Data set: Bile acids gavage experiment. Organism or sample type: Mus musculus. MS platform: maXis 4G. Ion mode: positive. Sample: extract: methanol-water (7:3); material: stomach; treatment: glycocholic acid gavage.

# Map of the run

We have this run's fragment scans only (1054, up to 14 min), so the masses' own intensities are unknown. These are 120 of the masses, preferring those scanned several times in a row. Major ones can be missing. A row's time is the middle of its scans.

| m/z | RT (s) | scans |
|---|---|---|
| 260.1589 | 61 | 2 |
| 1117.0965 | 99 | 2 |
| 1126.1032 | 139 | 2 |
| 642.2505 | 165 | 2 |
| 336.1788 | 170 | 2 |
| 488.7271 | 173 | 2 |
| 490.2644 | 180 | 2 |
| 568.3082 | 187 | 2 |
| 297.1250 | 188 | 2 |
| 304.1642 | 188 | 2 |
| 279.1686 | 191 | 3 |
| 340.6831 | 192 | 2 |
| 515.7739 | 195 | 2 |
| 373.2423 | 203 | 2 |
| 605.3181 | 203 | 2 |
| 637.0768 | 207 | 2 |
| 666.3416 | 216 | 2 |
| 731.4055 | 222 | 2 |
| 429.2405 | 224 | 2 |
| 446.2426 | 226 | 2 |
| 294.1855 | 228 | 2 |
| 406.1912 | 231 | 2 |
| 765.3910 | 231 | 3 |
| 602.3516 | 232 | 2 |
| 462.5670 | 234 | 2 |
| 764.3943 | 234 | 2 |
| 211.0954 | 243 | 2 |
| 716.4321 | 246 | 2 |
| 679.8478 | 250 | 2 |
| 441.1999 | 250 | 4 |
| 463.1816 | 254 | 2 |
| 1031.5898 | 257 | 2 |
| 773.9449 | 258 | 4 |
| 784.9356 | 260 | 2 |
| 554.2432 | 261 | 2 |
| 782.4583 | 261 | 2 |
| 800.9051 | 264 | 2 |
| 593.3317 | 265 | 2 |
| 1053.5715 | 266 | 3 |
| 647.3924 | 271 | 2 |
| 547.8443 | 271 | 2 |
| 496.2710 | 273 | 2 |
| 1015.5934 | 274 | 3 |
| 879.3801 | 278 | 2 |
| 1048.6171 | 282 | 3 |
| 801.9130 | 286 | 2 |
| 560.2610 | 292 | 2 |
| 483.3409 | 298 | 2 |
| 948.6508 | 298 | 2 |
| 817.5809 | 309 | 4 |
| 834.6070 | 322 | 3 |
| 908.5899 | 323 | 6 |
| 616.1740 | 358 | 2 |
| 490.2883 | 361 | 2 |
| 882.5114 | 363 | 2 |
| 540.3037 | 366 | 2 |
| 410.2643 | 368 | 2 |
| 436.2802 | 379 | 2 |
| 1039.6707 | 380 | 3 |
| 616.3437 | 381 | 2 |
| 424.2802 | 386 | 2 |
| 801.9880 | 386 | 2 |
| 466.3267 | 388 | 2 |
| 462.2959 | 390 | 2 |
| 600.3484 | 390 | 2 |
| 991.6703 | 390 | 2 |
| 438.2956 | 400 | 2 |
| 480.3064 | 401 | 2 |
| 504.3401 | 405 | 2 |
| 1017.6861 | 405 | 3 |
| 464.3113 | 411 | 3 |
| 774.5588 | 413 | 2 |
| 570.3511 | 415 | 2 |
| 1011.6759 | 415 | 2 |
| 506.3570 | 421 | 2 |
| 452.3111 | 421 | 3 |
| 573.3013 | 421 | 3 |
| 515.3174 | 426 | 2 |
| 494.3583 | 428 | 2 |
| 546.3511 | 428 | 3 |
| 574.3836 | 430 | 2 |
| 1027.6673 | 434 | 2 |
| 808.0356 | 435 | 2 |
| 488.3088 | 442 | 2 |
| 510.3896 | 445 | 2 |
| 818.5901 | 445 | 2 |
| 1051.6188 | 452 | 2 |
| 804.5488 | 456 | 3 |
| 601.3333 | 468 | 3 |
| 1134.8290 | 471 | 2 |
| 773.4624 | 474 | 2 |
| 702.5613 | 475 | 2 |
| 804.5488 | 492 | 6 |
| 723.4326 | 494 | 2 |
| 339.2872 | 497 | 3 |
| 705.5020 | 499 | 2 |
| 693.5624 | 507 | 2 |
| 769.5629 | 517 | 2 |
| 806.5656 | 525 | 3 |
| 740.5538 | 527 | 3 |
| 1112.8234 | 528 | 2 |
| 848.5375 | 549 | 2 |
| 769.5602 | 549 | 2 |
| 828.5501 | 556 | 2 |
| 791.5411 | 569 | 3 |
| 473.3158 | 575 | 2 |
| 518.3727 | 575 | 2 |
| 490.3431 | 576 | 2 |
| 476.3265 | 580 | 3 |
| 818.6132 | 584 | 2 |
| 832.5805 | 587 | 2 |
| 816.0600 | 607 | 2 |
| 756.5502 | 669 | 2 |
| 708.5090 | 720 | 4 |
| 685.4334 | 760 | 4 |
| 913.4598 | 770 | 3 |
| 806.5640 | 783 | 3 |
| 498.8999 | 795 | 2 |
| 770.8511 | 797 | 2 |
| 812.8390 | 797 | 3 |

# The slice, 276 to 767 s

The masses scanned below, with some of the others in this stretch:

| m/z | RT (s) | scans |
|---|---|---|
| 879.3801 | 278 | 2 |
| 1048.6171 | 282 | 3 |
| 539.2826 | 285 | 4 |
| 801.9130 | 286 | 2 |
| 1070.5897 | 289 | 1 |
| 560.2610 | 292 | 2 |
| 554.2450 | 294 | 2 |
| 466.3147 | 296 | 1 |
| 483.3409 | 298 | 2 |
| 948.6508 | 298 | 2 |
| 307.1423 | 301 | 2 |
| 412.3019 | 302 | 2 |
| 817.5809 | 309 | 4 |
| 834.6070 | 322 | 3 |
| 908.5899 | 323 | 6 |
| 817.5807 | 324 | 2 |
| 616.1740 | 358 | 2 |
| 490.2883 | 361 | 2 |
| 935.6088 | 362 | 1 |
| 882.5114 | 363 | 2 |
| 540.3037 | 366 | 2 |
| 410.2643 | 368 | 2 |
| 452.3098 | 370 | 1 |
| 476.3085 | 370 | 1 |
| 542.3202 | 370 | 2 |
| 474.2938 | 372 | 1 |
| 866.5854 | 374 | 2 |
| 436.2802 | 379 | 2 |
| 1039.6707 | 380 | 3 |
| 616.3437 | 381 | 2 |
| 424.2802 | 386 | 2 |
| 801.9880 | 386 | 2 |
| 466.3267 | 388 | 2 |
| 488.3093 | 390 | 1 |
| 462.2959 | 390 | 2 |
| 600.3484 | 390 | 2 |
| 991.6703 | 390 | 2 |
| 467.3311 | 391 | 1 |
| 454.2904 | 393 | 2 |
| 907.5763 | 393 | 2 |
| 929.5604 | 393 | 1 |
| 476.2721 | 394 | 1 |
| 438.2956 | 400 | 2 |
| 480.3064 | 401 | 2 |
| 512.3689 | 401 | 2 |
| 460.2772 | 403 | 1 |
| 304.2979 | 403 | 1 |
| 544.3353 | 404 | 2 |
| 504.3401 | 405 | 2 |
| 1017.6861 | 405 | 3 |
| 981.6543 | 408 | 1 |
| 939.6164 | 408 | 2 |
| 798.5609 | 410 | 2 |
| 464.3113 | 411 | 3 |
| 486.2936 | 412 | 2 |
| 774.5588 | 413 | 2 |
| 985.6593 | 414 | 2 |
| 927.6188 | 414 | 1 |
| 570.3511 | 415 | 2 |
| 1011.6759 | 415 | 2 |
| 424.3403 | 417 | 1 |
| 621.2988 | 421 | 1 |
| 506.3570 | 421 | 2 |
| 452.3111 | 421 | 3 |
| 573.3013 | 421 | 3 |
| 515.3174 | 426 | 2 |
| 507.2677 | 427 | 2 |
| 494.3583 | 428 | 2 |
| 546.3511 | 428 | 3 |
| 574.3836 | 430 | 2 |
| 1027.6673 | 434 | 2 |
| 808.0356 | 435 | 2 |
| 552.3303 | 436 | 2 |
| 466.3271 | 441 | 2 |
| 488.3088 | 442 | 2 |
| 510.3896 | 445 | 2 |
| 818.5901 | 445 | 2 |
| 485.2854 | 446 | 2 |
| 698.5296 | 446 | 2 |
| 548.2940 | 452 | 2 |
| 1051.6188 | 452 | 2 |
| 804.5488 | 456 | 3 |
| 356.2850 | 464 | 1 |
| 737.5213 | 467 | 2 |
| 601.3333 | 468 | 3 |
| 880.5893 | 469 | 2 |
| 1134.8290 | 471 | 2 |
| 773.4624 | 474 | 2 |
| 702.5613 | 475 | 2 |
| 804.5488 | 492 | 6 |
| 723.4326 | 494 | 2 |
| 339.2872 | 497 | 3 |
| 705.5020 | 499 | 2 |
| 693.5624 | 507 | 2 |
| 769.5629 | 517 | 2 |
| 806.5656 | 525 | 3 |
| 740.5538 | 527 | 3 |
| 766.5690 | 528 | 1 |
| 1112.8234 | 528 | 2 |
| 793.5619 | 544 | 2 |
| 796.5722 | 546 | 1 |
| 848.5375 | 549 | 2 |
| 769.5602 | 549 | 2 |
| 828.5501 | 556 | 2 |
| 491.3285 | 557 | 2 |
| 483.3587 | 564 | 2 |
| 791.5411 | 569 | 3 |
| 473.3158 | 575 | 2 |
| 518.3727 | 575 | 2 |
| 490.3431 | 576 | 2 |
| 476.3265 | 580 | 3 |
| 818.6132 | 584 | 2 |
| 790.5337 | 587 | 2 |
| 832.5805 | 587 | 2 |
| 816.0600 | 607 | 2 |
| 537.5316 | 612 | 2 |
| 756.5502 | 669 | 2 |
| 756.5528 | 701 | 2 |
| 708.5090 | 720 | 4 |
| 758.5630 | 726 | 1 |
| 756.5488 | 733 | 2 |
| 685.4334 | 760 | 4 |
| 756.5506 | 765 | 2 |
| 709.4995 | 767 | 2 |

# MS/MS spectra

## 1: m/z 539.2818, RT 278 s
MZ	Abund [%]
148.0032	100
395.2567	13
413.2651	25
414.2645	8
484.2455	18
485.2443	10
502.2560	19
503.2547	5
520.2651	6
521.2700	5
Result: [M+Na]+ of C26H45NO7S; probably Taurocholic acid, CC(CCC(=O)NCCS(=O)(=O)O)C1CCC2C3C(O)CC4CC(O)CCC4(C)C3CC(O)C12C or a near isomer. What was isolated is the M+1 isotope of that ion. Estimated probability 0.83.

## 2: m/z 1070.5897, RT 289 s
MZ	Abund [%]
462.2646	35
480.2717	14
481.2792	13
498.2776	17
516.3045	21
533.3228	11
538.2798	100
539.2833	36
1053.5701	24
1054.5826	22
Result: Best ion formula, uncertain: C52H93N3NaO14S2+. This ion alone may not settle the call. Much of the strong signal is not assigned to this ion.

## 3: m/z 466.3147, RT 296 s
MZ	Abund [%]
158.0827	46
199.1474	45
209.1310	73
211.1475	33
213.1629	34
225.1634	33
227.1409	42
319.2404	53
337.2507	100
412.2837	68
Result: [M+H]+ of C26H43NO6, probably glycocholic acid, CC(CCC(=O)NCC(=O)O)C1CCC2C3C(O)CC4CC(O)CCC4(C)C3CC(O)C12C.

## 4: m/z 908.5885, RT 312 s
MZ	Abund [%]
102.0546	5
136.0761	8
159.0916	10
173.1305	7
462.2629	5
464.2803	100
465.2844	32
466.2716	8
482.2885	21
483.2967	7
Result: Small ions: 159.0916 C10H11N2+, 136.0761 C8H10NO+, 102.0546 C4H8NO2+. Formula: undetermined. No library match.

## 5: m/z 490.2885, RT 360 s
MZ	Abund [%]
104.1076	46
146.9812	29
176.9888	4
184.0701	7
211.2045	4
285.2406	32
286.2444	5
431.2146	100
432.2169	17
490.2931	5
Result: Composition C22H46NNaO7P+; not identified further. Estimated probability 1.00.
Fragment ions: m/z 490.2931 precursor; m/z 431.2146 C19H37NaO7P+; m/z 211.2045 C14H27O+; m/z 146.9812 C2H5NaO4P+; m/z 104.1076 C5H14NO+

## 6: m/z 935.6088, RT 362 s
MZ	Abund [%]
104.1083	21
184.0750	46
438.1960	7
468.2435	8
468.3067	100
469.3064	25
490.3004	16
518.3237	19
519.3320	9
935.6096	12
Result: A weak lead: LPC 14:0, C22H46NO7P, [2M+H]+. This ion alone may not settle the call. Estimated probability 0.64.
Fragment ions: m/z 935.6096 precursor; m/z 184.0750 C12H10NO+

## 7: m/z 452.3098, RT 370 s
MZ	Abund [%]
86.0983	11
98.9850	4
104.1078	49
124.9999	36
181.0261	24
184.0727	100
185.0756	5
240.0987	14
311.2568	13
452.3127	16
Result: Composition C22H47NO6P+; not identified further. Estimated probability 0.94. Class: Glycerophospholipids.
Fragment ions: m/z 452.3127 precursor; m/z 311.2568 C19H35O3+; m/z 240.0987 C8H19NO5P+; m/z 184.0727 C5H15NO4P+; m/z 181.0261 C5H10O5P+; m/z 124.9999 C2H6O4P+; m/z 104.1078 C5H14NO+; m/z 98.9850 H4O4P+

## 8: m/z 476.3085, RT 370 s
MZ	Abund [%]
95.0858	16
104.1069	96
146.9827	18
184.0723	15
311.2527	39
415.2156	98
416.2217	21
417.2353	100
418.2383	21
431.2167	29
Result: Composition C22H48NNaO6P+; not identified further.

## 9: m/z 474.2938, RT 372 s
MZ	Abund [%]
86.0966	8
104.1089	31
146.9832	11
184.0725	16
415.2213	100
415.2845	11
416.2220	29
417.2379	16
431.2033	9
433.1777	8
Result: Likely the lipid LPC O-14:1 (C22H46NO6P, [M+Na]+). A better scan would help confirm this. Estimated probability 0.76.
Fragment ions: m/z 417.2379 C19H39NaO6P+; m/z 415.2213 C19H37NaO6P+; m/z 86.0966 C5H12N+

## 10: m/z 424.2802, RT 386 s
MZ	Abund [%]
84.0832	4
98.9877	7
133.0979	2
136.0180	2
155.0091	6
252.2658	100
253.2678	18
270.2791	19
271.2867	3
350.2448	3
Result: Best ion formula, uncertain: C20H43NO6P+. A better scan would help confirm this.

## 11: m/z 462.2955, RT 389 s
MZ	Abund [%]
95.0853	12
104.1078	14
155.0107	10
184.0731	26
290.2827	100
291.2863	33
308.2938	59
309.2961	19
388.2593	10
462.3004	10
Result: Likely the lipid LPE O-18:3 (C23H44NO6P, [M+H]+). Estimated probability 0.80.
Fragment ions: m/z 462.3004 precursor; m/z 388.2593 C20H39NO4P+; m/z 308.2938 C20H38NO+; m/z 290.2827 C20H36N+; m/z 184.0731 C5H15NO4P+; m/z 155.0107 C3H8O5P+; m/z 104.1078 C5H14NO+; m/z 95.0853 C7H11+

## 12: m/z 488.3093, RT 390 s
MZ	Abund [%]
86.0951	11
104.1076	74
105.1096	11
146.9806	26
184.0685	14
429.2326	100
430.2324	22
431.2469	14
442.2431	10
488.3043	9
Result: Composition C23H48NNaO6P+; not identified further. This ion alone may not settle the call.

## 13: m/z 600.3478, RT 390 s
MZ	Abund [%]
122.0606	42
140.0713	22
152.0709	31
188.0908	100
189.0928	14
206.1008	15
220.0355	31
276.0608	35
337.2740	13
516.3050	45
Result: Small ions: 152.0709 C8H10NO2+, 140.0713 C7H10NO2+, 122.0606 C7H8NO+. Formula: undetermined. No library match.

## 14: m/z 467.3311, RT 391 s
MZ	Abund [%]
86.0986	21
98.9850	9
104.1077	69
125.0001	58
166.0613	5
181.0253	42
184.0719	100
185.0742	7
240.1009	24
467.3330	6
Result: Best ion formula, uncertain: C23H49NO6P+. What was isolated is the M+1 isotope of that ion. Estimated probability 0.59.

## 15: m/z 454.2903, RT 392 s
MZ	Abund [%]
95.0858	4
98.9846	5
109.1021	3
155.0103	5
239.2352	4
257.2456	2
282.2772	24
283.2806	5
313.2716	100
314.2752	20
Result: Lipid: LPE 16:0 (C21H44NO7P, [M+H]+).
Fragment ions: m/z 155.0103 C3H8O5P+; m/z 98.9846 H4O4P+

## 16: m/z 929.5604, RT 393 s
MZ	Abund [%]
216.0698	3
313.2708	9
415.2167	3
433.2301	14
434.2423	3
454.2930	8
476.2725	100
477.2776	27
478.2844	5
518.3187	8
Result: Comes out with scan 15, and together they fit one molecule, C21H44NO7P, as [M+H]+ there and [2M+Na]+ here. So this ion is probably C42H88N2NaO14P2+.

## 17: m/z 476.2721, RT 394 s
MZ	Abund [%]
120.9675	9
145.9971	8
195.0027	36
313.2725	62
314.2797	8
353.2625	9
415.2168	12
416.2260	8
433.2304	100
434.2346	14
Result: Comes out with scan 15, and the two masses fit one molecule, C21H44NO7P, as [M+H]+ there and [M+Na]+ here. A weak lead: LPE 16:0, C21H44NO7P, [M+Na]+. Estimated probability 0.59.
Fragment ions: m/z 433.2304 C19H39NaO7P+; m/z 313.2725 C19H37O3+; m/z 195.0027 C3H9NaO6P+; m/z 145.9971 C2H6NNaO3P+

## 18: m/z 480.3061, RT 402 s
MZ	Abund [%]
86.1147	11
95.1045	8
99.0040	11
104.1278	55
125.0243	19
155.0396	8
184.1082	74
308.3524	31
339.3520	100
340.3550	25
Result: Composition C23H47NO7P+; not identified further. A better scan would help confirm this.

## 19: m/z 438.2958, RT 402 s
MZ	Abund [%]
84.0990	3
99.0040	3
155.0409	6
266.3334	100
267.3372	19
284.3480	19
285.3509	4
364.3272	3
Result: Composition C21H45NO6P+; not identified further. A better scan would help confirm this. Much of the strong signal is not assigned to this ion.

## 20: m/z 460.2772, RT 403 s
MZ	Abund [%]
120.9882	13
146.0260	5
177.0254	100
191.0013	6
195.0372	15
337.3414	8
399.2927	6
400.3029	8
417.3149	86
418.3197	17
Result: Composition C21H44NNaO6P+; not identified further. A better scan would help confirm this.

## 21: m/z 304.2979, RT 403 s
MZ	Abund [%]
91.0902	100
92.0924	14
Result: Composition C21H38N+; not identified further. A better scan would help confirm this. Much of the strong signal is not assigned to this ion.

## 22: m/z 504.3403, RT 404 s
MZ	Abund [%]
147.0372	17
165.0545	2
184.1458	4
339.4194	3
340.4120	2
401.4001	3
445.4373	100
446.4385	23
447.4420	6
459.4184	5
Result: Composition C24H52NNaO6P+; not identified further. A better scan would help confirm this. Much of the strong signal is not assigned to this ion.

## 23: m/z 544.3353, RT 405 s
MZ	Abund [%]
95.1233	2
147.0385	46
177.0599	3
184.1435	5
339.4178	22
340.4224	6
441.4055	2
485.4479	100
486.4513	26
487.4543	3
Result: Composition C26H52NNaO7P+; not identified further. A better scan would help confirm this. Much of the strong signal is not assigned to this ion.

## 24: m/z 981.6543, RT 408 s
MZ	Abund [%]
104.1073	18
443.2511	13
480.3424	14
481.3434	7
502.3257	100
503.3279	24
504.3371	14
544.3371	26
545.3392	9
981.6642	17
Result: Best ion formula, uncertain: C48H100N2NaO12P2+. This ion alone may not settle the call. Estimated probability 0.66.
Fragment ions: m/z 981.6642 precursor; m/z 544.3371 C26H52NNaO7P+; m/z 104.1073 C5H14NO+

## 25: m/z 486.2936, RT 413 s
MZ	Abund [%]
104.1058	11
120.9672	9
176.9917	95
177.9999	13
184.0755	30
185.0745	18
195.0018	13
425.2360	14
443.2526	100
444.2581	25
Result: A weak lead: LPE O-18:2, C23H46NO6P, [M+Na]+. Estimated probability 0.57.
Fragment ions: m/z 443.2526 C21H41NaO6P+; m/z 184.0755 C12H10NO+; m/z 176.9917 C3H7NaO5P+

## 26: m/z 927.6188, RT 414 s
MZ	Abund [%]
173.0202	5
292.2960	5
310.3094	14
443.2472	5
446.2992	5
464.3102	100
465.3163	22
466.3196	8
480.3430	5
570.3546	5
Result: Elutes with scan 25, and together they fit one molecule, C23H46NO6P, as [M+Na]+ there and [2M+H]+ here. A weak lead: LPE O-18:2, C23H46NO6P, [2M+H]+. This ion alone may not settle the call. Estimated probability 0.51.
Fragment ions: m/z 480.3430 C24H51NO6P+; m/z 310.3094 C20H40NO+

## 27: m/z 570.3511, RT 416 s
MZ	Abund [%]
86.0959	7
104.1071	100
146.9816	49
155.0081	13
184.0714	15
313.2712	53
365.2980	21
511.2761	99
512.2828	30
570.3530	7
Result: A weak lead: LPC 20:2, C28H54NO7P, [M+Na]+.

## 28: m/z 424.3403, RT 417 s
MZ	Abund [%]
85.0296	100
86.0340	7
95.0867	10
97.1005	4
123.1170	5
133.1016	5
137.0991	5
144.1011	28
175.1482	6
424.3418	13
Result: Composition C25H46NO4+; not identified further. A better scan would help confirm this.

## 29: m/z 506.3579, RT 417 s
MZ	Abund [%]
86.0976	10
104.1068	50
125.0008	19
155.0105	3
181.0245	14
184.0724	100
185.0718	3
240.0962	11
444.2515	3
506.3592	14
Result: A weak lead: LPC O-18:2, C26H52NO6P, [M+H]+. Estimated probability 0.50.
Fragment ions: m/z 506.3592 precursor; m/z 184.0724 C5H15NO4P+; m/z 125.0008 C2H6O4P+; m/z 104.1068 C5H14NO+

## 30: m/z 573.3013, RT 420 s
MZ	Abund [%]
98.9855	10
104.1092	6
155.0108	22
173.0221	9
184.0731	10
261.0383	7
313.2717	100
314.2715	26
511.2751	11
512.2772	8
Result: Best ion formula, uncertain: C25H50O12P+. A better scan would help confirm this.

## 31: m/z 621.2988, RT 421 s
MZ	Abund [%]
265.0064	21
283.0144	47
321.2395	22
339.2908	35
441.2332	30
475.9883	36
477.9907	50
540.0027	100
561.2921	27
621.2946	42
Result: Best ion formula, uncertain: C27H51NaO12P+. A better scan would help confirm this. Much of the strong signal is not assigned to this ion.

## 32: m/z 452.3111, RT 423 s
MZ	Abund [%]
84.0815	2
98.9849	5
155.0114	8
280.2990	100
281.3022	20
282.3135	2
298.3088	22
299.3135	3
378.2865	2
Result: A weak lead: LPE O-17:1, C22H46NO6P, [M+H]+. Estimated probability 0.63.
Fragment ions: m/z 280.2990 C19H38N+; m/z 155.0114 C3H8O5P+; m/z 98.9849 H4O4P+

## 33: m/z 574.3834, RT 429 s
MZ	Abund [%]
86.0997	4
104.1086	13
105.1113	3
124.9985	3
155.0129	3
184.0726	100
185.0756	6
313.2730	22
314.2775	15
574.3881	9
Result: A weak lead: LPC 22:3, C30H56NO7P, [M+H]+. Estimated probability 0.58.
Fragment ions: m/z 574.3881 precursor; m/z 313.2730 C19H37O3+; m/z 184.0726 C5H15NO4P+

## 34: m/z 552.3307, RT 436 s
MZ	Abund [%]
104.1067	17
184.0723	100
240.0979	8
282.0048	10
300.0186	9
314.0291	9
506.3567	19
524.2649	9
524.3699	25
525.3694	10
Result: Best ion formula, uncertain: C26H51NO9P+. A better scan would help confirm this. Estimated probability 0.58.
Fragment ions: m/z 184.0723 C5H15NO4P+; m/z 104.1067 C5H14NO+

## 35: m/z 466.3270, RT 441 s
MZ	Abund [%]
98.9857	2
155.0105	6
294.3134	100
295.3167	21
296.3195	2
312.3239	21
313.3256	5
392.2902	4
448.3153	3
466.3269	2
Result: Composition C23H49NO6P+; not identified further. A better scan would help confirm this.

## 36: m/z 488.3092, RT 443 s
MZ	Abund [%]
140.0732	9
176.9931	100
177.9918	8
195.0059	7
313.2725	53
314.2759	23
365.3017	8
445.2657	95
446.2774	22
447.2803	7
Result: Likely the lipid LPE O-18:1 (C23H48NO6P, [M+Na]+). Estimated probability 0.71.
Fragment ions: m/z 365.3017 C21H42NaO3+; m/z 313.2725 C19H37O3+; m/z 176.9931 C3H7NaO5P+

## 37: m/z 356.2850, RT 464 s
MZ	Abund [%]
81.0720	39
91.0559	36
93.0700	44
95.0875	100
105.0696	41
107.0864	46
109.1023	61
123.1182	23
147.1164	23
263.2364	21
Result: Small ions: 147.1164 C11H15+, 107.0864 C8H11+, 105.0696 C8H9+, 93.0700 C7H9+. Formula: undetermined. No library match.

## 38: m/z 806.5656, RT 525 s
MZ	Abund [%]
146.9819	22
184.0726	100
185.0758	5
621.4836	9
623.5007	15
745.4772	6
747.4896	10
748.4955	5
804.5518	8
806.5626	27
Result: Ion C46H81NO8P+, likely [M+H]+ of C46H80NO8P; structure open. Estimated probability 0.93.
Fragment ions: m/z 806.5626 precursor; m/z 621.4836 C34H70O7P+; m/z 184.0726 C5H15NO4P+

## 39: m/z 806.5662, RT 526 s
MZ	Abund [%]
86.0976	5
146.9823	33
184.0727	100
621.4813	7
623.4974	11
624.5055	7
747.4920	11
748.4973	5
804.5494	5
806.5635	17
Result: Ion C46H81NO8P+, likely [M+H]+ of C46H80NO8P; structure open. Estimated probability 0.92. Class: Glycerophospholipids.
Fragment ions: m/z 806.5635 precursor; m/z 747.4920 C43H72O8P+; m/z 184.0727 C5H15NO4P+

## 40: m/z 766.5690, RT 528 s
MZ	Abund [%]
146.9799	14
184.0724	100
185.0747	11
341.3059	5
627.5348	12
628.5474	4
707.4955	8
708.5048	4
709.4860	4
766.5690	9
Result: Composition C44H81NO7P+; not identified further. Estimated probability 0.96. Class: Glycerophospholipids. A better scan would help confirm this.
Fragment ions: m/z 766.5690 precursor; m/z 627.5348 C41H71O4+; m/z 341.3059 C21H41O3+; m/z 184.0724 C5H15NO4P+

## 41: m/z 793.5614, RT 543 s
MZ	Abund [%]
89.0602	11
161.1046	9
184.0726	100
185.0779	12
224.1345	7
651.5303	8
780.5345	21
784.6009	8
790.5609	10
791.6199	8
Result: Small ions: 89.0602 C4H9O2+. Formula: undetermined. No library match.

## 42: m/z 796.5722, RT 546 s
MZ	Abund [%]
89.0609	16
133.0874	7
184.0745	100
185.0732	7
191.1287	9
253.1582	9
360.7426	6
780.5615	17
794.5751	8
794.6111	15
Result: Best ion formula, uncertain: C45H81NO8P+. What was isolated is the M+2 isotope of that ion. Estimated probability 0.52.

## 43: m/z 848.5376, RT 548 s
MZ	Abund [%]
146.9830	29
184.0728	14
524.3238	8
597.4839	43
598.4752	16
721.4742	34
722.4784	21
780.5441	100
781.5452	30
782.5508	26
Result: Best ion formula, uncertain: C45H80NNaO10P+. This ion alone may not settle the call.

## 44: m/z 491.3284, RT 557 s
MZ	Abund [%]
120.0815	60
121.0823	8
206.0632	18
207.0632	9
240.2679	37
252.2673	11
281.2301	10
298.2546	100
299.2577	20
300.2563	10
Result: Ion C28H47N2O3S+, likely [M+H]+ of C28H46N2O3S; structure open. Estimated probability 0.94.
Fragment ions: m/z 298.2546 C21H32N+; m/z 281.2301 C18H33S+; m/z 252.2673 C17H34N+; m/z 240.2679 C16H34N+; m/z 206.0632 C11H12NOS+; m/z 120.0815 C8H10N+
Chance of each structure for C28H46N2O3S [M+H]+: CCCCCCCCCCCCCCCC1NC(C(=O)NC(Cc2ccccc2)C(=O)O)CS1 (in silico): 19%; not listed: 81%

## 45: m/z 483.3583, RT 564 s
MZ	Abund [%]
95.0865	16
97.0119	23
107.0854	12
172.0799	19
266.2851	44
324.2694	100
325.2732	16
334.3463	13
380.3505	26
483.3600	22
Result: Ion C27H51N2O3S+, likely [M+H]+ of C27H50N2O3S; structure open.

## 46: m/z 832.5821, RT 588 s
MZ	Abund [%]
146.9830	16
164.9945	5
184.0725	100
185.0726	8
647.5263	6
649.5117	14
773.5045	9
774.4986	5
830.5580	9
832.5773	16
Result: [M+H]+ of PC 40:7, C48H82NO8P. Estimated probability 0.94.
Fragment ions: m/z 832.5773 precursor; m/z 184.0725 C5H15NO4P+; m/z 164.9945 C4H6O5P+

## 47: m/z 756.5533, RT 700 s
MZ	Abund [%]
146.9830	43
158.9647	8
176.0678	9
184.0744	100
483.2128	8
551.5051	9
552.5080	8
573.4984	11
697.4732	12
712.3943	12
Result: Ion C42H79NO8P+, likely [M+H]+ of C42H78NO8P; structure open. Estimated probability 0.76.
Fragment ions: m/z 573.4984 C34H70O4P+; m/z 551.5051 C35H67O4+; m/z 184.0744 C5H15NO4P+

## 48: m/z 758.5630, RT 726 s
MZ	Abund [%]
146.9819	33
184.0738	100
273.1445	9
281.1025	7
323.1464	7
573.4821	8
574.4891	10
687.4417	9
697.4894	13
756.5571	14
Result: Ion C42H81NO8P+, likely [M+H]+ of C42H80NO8P; structure open. Estimated probability 0.74. Class: Glycerophospholipids.
Fragment ions: m/z 184.0738 C5H15NO4P+

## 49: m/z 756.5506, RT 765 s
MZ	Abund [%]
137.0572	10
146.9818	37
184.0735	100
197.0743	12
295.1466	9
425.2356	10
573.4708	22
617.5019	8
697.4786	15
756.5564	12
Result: [M+H]+ of PC 34:3, C42H78NO8P. Estimated probability 1.00.
Fragment ions: m/z 756.5564 precursor; m/z 697.4786 C39H70O8P+; m/z 184.0735 C5H15NO4P+

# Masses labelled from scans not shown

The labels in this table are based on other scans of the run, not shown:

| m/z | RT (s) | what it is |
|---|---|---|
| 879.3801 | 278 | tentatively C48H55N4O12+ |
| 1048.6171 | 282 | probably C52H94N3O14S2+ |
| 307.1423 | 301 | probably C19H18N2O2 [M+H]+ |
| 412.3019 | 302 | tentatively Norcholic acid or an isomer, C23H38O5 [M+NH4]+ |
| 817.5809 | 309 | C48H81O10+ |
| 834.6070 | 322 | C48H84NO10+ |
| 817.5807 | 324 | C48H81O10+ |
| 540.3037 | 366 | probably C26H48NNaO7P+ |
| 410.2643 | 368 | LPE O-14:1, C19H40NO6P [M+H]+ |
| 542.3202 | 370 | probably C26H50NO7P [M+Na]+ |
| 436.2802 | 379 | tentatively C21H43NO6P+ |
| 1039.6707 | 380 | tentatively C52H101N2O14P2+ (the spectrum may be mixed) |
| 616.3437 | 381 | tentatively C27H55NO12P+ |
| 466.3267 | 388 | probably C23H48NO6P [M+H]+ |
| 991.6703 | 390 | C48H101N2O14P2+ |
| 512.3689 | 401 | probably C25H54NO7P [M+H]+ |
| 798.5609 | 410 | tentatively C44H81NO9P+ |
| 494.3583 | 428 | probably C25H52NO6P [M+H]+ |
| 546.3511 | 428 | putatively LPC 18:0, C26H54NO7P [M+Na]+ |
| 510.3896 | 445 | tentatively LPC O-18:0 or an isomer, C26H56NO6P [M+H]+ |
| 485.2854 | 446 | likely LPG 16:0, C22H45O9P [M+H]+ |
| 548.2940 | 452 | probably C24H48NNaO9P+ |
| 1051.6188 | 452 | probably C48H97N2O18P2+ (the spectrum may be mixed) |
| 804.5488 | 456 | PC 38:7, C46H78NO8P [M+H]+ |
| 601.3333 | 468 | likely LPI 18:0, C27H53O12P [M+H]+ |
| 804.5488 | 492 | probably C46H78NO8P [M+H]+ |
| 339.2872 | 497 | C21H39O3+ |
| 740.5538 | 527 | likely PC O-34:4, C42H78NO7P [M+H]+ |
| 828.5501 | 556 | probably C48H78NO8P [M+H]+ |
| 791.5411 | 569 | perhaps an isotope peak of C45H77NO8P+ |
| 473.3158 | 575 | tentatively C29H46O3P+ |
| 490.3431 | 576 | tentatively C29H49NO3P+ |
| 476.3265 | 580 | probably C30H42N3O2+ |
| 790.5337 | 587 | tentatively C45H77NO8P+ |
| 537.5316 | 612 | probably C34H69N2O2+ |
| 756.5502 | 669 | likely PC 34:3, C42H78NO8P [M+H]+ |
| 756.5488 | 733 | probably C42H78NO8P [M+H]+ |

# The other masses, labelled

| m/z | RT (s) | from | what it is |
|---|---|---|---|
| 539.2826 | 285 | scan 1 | perhaps an isotope peak of C26H45NNaO7S+ |
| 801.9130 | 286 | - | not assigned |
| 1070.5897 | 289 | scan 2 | tentatively C52H93N3NaO14S2+ (the spectrum may be mixed) |
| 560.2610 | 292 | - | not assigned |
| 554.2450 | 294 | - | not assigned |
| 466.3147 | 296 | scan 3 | likely glycocholic acid, C26H43NO6 [M+H]+ |
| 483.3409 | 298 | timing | probably [M+NH4]+ of the molecule that gives 466.3147 (likely glycocholic acid) |
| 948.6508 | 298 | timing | probably [2M+NH4]+ of the molecule that gives 466.3147 (likely glycocholic acid) |
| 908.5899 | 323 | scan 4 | not assigned |
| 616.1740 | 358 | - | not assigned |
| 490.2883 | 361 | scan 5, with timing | probably [M+Na]+ of the molecule that gives 935.6088 (tentatively LPC 14:0) |
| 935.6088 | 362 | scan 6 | tentatively LPC 14:0, C22H46NO7P [2M+H]+ |
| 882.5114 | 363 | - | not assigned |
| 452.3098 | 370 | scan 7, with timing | probably [M+H]+ of the molecule that gives 474.2938 (likely LPC O-14:1) |
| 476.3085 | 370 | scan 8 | probably C22H48NNaO6P+ |
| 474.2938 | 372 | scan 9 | likely LPC O-14:1, C22H46NO6P [M+Na]+ |
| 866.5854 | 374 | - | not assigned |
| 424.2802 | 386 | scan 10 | tentatively C20H43NO6P+ |
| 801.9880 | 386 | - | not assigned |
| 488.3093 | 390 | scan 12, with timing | probably [M+Na]+ of the molecule that gives 466.3267 (C23H48NO6P) |
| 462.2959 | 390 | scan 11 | likely LPE O-18:3, C23H44NO6P [M+H]+ |
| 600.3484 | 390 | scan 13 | not assigned |
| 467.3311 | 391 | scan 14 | perhaps an isotope peak of C23H49NO6P+ |
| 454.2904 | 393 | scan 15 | LPE 16:0, C21H44NO7P [M+H]+ |
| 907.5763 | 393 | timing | probably [2M+H]+ of the molecule that gives 454.2904 (LPE 16:0) |
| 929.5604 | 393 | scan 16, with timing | probably [2M+Na]+ of the molecule that gives 454.2904 (LPE 16:0) |
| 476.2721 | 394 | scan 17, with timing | probably [M+Na]+ of the molecule that gives 454.2904 (LPE 16:0) |
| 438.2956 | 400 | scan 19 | probably C21H45NO6P+ (the spectrum may be mixed) |
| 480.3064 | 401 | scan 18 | probably C23H47NO7P+ |
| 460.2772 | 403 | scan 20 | probably C21H44NNaO6P+ |
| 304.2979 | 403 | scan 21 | probably C21H38N+ (the spectrum may be mixed) |
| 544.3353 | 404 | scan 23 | probably C26H52NNaO7P+ (the spectrum may be mixed) |
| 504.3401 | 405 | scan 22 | probably C24H52NNaO6P+ (the spectrum may be mixed) |
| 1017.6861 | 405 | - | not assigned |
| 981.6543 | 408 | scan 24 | tentatively C48H100N2NaO12P2+ |
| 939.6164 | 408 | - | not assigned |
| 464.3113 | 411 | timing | probably [M+H]+ of the molecule that gives 486.2936 (tentatively LPE O-18:2) |
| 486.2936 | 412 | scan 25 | tentatively LPE O-18:2, C23H46NO6P [M+Na]+ |
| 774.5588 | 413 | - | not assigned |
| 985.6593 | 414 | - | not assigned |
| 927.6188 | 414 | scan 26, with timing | probably [2M+H]+ of the molecule that gives 486.2936 (tentatively LPE O-18:2) |
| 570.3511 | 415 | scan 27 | tentatively LPC 20:2, C28H54NO7P [M+Na]+ |
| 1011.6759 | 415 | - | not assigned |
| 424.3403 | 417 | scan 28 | probably C25H46NO4+ |
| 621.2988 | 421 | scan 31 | tentatively C27H51NaO12P+ (the spectrum may be mixed) |
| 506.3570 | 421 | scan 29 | tentatively LPC O-18:2, C26H52NO6P [M+H]+ |
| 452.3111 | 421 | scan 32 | tentatively LPE O-17:1, C22H46NO6P [M+H]+ |
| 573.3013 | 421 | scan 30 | tentatively C25H50O12P+ |
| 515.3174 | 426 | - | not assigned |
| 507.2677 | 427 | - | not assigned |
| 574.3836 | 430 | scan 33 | tentatively LPC 22:3, C30H56NO7P [M+H]+ |
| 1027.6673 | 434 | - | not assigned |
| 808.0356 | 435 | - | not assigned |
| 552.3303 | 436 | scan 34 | tentatively C26H51NO9P+ |
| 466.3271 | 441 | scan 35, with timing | probably [M+H]+ of the molecule that gives 488.3088 (likely LPE O-18:1) |
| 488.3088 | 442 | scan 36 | likely LPE O-18:1, C23H48NO6P [M+Na]+ |
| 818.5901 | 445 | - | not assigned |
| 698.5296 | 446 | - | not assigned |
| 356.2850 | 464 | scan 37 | not assigned |
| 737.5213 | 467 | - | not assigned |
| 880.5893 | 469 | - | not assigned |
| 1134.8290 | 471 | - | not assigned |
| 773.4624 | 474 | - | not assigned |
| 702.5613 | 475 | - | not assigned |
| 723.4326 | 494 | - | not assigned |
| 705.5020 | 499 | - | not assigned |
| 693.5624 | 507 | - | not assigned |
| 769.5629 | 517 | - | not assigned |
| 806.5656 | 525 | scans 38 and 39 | probably C46H80NO8P [M+H]+ |
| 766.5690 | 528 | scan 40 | probably C44H81NO7P+ |
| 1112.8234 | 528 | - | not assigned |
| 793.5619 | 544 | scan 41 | not assigned |
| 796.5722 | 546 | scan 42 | perhaps an isotope peak of C45H81NO8P+ |
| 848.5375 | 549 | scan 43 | tentatively C45H80NNaO10P+ |
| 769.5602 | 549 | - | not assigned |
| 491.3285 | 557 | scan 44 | probably C28H46N2O3S [M+H]+ |
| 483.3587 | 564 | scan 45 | probably C27H50N2O3S [M+H]+ |
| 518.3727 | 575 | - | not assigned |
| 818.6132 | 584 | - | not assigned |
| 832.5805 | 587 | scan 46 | PC 40:7, C48H82NO8P [M+H]+ |
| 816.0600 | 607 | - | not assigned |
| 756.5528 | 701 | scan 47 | probably C42H78NO8P [M+H]+ |
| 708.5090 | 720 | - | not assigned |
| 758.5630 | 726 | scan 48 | probably C42H80NO8P [M+H]+ |
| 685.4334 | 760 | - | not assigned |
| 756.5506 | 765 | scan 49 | PC 34:3, C42H78NO8P [M+H]+ |
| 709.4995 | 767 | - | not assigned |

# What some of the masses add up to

- At 296 s, 3 masses probably come from one molecule, likely glycocholic acid (C26H43NO6): 466.3147 [M+H]+, 483.3409 [M+NH4]+ and 948.6508 [2M+NH4]+.
- At 362 s, 2 masses probably come from one molecule, tentatively LPC 14:0 (C22H46NO7P): 935.6088 [2M+H]+ and 490.2883 [M+Na]+.
- At 372 s, 2 masses probably come from one molecule, likely LPC O-14:1 (C22H46NO6P): 474.2938 [M+Na]+ and 452.3098 [M+H]+.
- At 388 s, 2 masses probably come from one molecule, C23H48NO6P: 466.3267 [M+H]+ and 488.3093 [M+Na]+.
- At 393 s, 4 masses probably come from one molecule, LPE 16:0 (C21H44NO7P): 454.2904 [M+H]+, 476.2721 [M+Na]+, 907.5763 [2M+H]+ and 929.5604 [2M+Na]+.
- At 412 s, 3 masses probably come from one molecule, tentatively LPE O-18:2 (C23H46NO6P): 486.2936 [M+Na]+, 464.3113 [M+H]+ and 927.6188 [2M+H]+.
- At 442 s, 2 masses probably come from one molecule, likely LPE O-18:1 (C23H48NO6P): 488.3088 [M+Na]+ and 466.3271 [M+H]+.